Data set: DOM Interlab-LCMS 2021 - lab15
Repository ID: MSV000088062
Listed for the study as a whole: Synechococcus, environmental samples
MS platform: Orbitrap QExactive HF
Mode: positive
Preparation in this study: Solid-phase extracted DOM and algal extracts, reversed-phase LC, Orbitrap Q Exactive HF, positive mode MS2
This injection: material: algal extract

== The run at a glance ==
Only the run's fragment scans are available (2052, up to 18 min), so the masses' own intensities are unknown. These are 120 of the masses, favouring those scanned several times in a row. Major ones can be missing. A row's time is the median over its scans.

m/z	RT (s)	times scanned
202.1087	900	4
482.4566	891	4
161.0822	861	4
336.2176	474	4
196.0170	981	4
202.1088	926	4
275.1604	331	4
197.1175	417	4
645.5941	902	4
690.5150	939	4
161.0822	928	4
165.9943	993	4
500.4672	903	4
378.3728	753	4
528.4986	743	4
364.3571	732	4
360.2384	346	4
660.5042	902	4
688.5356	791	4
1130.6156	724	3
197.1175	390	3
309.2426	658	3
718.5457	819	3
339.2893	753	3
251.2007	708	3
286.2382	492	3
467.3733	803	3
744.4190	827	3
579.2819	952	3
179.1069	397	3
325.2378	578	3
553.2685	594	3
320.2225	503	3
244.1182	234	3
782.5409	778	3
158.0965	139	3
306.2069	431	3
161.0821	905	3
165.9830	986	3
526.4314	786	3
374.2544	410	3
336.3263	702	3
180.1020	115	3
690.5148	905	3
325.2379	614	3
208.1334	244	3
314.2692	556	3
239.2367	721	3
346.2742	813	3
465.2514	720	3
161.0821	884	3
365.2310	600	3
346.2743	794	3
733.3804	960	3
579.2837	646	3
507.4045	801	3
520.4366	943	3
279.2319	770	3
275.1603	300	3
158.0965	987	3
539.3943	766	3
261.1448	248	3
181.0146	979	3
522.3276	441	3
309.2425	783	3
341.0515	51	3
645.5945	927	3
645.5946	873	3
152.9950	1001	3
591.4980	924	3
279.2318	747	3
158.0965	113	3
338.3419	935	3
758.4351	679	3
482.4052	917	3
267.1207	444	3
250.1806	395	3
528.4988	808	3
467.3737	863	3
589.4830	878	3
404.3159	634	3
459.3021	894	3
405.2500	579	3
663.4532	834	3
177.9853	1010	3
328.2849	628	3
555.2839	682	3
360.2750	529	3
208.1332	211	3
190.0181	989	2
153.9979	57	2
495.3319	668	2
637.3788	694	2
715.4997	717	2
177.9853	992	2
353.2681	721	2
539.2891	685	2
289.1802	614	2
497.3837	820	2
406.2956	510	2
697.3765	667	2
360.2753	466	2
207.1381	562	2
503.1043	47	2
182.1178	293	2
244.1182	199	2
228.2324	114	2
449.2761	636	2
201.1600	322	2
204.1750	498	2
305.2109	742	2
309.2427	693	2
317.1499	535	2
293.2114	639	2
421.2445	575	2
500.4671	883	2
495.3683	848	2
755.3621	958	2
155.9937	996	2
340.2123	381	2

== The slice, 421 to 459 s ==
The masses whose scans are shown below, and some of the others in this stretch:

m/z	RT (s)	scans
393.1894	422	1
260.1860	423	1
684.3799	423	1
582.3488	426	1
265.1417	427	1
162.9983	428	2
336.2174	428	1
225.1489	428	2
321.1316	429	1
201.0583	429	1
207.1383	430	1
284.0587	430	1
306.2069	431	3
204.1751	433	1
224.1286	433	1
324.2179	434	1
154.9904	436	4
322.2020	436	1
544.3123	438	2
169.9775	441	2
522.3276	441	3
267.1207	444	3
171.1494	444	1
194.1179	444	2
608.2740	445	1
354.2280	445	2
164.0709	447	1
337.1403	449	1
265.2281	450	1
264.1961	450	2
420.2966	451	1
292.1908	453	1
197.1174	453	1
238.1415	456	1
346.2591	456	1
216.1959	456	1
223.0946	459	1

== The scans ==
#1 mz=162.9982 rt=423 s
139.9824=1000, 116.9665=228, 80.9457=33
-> Likely inorganic or metal-containing ion.

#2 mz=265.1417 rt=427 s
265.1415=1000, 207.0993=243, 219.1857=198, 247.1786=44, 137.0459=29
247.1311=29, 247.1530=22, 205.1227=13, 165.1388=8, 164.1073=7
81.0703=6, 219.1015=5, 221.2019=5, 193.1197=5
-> Tentative composition C13H22NaO4+. Another ion of the same compound would help confirm this.

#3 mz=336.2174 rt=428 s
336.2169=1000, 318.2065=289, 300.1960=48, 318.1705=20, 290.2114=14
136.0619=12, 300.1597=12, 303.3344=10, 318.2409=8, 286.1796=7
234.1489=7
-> Ion C19H30NO4+, likely [M+H]+ of C19H29NO4; structure open.
Chance of each structure for C19H29NO4 [M+H]+: Cinnabaramide A, CCCCCCC1C(=O)NC2(C(O)C3C=CCCC3)C(=O)OC12C 0.28; none of these 0.72
Peaks: m/z 290.2114 C18H28NO2+; m/z 300.1960 C19H26NO2+; m/z 318.2065 C19H28NO3+; m/z 336.2169 precursor

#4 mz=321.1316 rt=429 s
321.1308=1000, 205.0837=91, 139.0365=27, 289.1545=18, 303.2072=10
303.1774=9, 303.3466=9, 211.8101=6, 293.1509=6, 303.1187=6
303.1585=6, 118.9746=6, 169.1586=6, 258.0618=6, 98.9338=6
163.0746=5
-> Ranked ion formulas (unconfirmed): C15H22NaO6+, score 0.08. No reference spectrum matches.

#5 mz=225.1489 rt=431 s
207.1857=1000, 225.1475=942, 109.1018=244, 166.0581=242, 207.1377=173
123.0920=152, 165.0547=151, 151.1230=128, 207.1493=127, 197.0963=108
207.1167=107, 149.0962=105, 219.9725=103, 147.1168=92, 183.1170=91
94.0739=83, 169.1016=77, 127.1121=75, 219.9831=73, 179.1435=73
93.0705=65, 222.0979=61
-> Tentative composition C13H21O3+.

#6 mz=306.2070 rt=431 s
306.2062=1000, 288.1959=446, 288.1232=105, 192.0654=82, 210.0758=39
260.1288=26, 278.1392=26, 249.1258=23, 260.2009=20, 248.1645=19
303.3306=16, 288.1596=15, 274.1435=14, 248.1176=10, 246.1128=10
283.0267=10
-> Ion C18H28NO3+, likely [M+H]+ of C18H27NO3; structure open.
Chance of each structure for C18H27NO3 [M+H]+: Preubetain E, CN1C(CCCCCC(=O)O)CC(O)C1Cc1ccccc1 0.10; CCCCCC(O)C=CCNC(Cc1ccccc1)C(=O)O 0.03; CC(CCC(=O)O)C1CCC2C3CCC(=O)NC3=CCC12C 0.03; none of these 0.84
Peaks: m/z 192.0654 C10H10NO3+; m/z 248.1645 C15H22NO2+; m/z 260.2009 C17H26NO+; m/z 288.1959 C18H26NO2+; m/z 306.2062 precursor

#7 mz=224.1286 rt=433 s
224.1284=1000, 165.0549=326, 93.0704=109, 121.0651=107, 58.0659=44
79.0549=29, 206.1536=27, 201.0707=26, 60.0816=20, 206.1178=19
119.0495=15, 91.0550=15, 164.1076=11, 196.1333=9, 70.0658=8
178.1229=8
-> Composition C12H18NO3+; not identified further.
Peaks: m/z 58.0659 C3H8N+; m/z 60.0816 C3H10N+; m/z 79.0549 C6H7+; m/z 91.0550 C7H7+; m/z 93.0704 C7H9+; m/z 119.0495 C8H7O+; m/z 121.0651 C8H9O+; m/z 165.0549 C9H9O3+; m/z 206.1178 C12H16NO2+; m/z 224.1284 precursor

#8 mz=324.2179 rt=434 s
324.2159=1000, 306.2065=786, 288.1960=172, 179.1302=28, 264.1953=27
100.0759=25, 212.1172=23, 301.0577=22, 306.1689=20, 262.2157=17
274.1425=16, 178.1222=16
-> Ranked ion formulas (unconfirmed): C18H30NO4+, score 0.93. The first would be C18H29NO4 as [M+H]+. If C18H30NO4+: assigned product ions: 306.2065 C18H28NO3+, 288.1960 C18H26NO2+. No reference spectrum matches.

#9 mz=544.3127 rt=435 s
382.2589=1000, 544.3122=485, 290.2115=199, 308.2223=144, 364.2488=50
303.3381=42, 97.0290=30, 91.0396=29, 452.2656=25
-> Tentative composition C27H46NO10+.
Peaks: m/z 290.2115 C18H28NO2+; m/z 308.2223 C18H30NO3+; m/z 364.2488 C21H34NO4+; m/z 382.2589 C21H36NO5+; m/z 544.3122 precursor

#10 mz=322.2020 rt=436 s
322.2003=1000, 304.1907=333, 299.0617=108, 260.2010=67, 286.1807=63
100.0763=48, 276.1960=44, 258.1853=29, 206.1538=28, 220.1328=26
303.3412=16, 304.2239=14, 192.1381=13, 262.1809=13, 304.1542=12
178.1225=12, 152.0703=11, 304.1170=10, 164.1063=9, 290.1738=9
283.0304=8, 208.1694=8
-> Precursor loses 2 H2O to 286.1807. By mass alone: 100.0763 C5H10NO+. No formula scored well. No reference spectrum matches.

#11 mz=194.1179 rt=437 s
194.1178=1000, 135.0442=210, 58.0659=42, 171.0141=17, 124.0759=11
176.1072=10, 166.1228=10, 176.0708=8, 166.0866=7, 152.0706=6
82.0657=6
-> [M]+ of C11H16NO2; a weak lead is (4-carboxyphenyl)methyl-trimethylazanium, C[N+](C)(C)Cc1ccc(C(=O)O)cc1 or something close to it.
Chance of each structure for C11H16NO2 [M]+: (4-carboxyphenyl)methyl-trimethylazanium, C[N+](C)(C)Cc1ccc(C(=O)O)cc1 0.34; (3-carboxyphenyl)methyl-trimethylazanium, C[N+](C)(C)Cc1cccc(C(=O)O)c1 0.06; none of these 0.60
Peaks: m/z 58.0659 C3H8N+; m/z 124.0759 C7H10NO+; m/z 135.0442 C8H7O2+; m/z 166.1228 C10H16NO+; m/z 176.1072 C11H14NO+; m/z 194.1178 precursor

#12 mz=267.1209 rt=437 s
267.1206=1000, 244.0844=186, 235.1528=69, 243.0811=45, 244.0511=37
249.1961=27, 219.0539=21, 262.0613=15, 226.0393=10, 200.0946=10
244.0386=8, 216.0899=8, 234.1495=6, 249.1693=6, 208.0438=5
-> Composition C12H20NaO5+; not identified further. Another ion of the same compound would help confirm this.

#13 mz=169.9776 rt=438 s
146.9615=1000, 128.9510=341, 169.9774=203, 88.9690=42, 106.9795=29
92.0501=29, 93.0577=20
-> Likely inorganic or metal-containing ion.

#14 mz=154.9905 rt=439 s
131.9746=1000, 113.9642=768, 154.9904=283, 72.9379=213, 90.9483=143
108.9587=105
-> Likely inorganic or metal-containing ion.

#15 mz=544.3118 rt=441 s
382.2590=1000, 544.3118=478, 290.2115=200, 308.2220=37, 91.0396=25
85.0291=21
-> Tentative composition C27H46NO10+.
Peaks: m/z 290.2115 C18H28NO2+; m/z 382.2590 C21H36NO5+; m/z 544.3118 precursor

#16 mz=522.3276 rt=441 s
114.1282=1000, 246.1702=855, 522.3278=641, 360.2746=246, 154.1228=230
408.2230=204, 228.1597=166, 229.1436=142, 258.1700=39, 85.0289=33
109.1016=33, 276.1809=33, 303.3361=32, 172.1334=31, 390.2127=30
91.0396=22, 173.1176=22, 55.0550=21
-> Tentative composition C25H48NO10+.
Peaks: m/z 114.1282 C7H16N+; m/z 154.1228 C9H16NO+; m/z 228.1597 C12H22NO3+; m/z 229.1436 C12H21O4+; m/z 246.1702 C12H24NO4+; m/z 360.2746 C19H38NO5+; m/z 408.2230 C18H34NO9+; m/z 522.3278 precursor

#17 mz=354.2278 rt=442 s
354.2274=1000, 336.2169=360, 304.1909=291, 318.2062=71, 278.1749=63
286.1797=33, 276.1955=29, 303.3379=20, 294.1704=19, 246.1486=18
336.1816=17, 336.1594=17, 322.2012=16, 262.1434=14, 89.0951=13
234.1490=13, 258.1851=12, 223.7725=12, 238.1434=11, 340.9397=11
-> Ion C19H32NO5+, likely [M+H]+ of C19H31NO5; structure open.
Peaks: m/z 294.1704 C16H24NO4+; m/z 304.1909 C18H26NO3+; m/z 318.2062 C19H28NO3+; m/z 322.2012 C18H28NO4+; m/z 336.2169 C19H30NO4+; m/z 354.2274 precursor

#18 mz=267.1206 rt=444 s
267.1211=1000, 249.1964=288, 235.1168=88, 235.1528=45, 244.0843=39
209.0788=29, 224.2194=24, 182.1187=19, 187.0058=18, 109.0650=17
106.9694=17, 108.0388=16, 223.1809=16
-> Composition C12H20NaO5+; not identified further. Another ion of the same compound would help confirm this.

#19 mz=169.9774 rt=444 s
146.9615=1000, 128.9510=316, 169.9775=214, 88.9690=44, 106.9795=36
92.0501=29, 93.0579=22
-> Likely inorganic or metal-containing ion.

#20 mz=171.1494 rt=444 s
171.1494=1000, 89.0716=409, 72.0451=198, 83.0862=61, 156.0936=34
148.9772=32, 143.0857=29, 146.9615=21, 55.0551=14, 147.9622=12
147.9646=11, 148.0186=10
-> [M+H]+ of C9H18N2O; best candidate, uncertain: 3-Cyclohexyl-1,1-dimethylurea, CN(C)C(=O)NC1CCCCC1.
Chance of each structure for C9H18N2O [M+H]+: 3-Cyclohexyl-1,1-dimethylurea, CN(C)C(=O)NC1CCCCC1 0.56; none of these 0.44
Peaks: m/z 72.0451 C3H6NO+; m/z 83.0862 C6H11+; m/z 89.0716 C3H9N2O+; m/z 171.1494 precursor

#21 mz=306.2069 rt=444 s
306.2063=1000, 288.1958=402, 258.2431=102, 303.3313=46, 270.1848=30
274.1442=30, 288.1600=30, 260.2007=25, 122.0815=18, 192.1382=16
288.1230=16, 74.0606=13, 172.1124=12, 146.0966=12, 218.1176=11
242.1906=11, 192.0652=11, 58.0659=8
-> Composition C18H28NO3+; not identified further.
Peaks: m/z 122.0815 C4H12NO3+; m/z 192.1382 C12H18NO+; m/z 288.1958 C18H26NO2+; m/z 306.2063 precursor

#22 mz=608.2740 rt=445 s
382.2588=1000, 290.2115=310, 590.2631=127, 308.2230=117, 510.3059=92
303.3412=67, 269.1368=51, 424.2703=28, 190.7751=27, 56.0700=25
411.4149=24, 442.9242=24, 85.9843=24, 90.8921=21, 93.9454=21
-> Ranked ion formulas (unconfirmed): C27H46NO12S+, score 0.14. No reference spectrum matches.

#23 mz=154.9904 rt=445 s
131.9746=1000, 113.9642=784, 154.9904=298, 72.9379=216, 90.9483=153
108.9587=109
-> Likely inorganic or metal-containing ion.

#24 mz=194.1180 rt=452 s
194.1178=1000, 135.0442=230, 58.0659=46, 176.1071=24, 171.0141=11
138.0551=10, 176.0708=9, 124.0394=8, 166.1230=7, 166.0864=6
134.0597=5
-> [M]+ of C11H16NO2; a weak lead is (4-carboxyphenyl)methyl-trimethylazanium, C[N+](C)(C)Cc1ccc(C(=O)O)cc1 or something close to it.
Chance of each structure for C11H16NO2 [M]+: (4-carboxyphenyl)methyl-trimethylazanium, C[N+](C)(C)Cc1ccc(C(=O)O)cc1 0.34; (3-carboxyphenyl)methyl-trimethylazanium, C[N+](C)(C)Cc1cccc(C(=O)O)c1 0.06; none of these 0.60
Peaks: m/z 58.0659 C3H8N+; m/z 135.0442 C8H7O2+; m/z 138.0551 C7H8NO2+; m/z 176.1071 C11H14NO+; m/z 194.1178 precursor

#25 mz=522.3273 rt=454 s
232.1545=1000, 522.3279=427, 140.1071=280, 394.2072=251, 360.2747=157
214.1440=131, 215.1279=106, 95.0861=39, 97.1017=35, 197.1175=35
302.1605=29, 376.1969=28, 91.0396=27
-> Ion C25H48NO10+, likely [M+H]+ of C25H47NO10; structure open. Likely class: Fatty Acyls.
Peaks: m/z 140.1071 C8H14NO+; m/z 214.1440 C11H20NO3+; m/z 215.1279 C11H19O4+; m/z 232.1545 C11H22NO4+; m/z 360.2747 C19H38NO5+; m/z 394.2072 C17H32NO9+; m/z 522.3279 precursor

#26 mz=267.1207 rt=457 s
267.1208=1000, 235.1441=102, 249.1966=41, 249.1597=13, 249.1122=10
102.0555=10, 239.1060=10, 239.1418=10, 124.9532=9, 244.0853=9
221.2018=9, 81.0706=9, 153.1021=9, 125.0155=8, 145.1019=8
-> By mass alone: 102.0555 C4H8NO2+, 81.0706 C6H9+. No formula scored well. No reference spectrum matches.

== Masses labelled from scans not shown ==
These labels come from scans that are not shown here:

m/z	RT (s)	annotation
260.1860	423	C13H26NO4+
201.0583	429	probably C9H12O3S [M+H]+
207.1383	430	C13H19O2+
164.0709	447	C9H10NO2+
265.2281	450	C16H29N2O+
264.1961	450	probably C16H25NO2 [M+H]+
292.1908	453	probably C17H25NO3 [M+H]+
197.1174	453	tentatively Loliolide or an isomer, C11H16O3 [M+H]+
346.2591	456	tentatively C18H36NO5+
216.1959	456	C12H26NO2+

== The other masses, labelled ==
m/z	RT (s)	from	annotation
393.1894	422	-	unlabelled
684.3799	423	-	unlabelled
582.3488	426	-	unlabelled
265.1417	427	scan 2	tentatively C13H22NaO4+
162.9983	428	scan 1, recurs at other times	probably an inorganic or metal-containing ion (perhaps background, or a peak's tail)
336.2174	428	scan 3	probably C19H29NO4 [M+H]+
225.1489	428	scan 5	tentatively C13H21O3+
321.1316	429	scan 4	unlabelled
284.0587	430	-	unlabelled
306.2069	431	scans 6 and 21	probably C18H27NO3 [M+H]+
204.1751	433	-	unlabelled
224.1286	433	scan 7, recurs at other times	C12H18NO3+ (perhaps background, or a peak's tail)
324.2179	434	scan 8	unlabelled
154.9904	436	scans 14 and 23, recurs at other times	probably an inorganic or metal-containing ion (perhaps background, or a peak's tail)
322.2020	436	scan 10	unlabelled
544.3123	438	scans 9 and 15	tentatively C27H46NO10+
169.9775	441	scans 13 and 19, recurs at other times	probably an inorganic or metal-containing ion (perhaps background, or a peak's tail)
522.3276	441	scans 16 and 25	probably C25H47NO10 [M+H]+
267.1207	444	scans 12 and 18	probably C12H20NaO5+
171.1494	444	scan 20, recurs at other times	tentatively 3-Cyclohexyl-1,1-dimethylurea, C9H18N2O [M+H]+ (perhaps background, or a peak's tail)
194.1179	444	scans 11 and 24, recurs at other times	tentatively (4-carboxyphenyl)methyl-trimethylazanium or an isomer, C11H16NO2 [M]+, usually a lab contaminant (perhaps background, or a peak's tail)
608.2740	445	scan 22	unlabelled
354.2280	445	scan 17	probably C19H31NO5 [M+H]+
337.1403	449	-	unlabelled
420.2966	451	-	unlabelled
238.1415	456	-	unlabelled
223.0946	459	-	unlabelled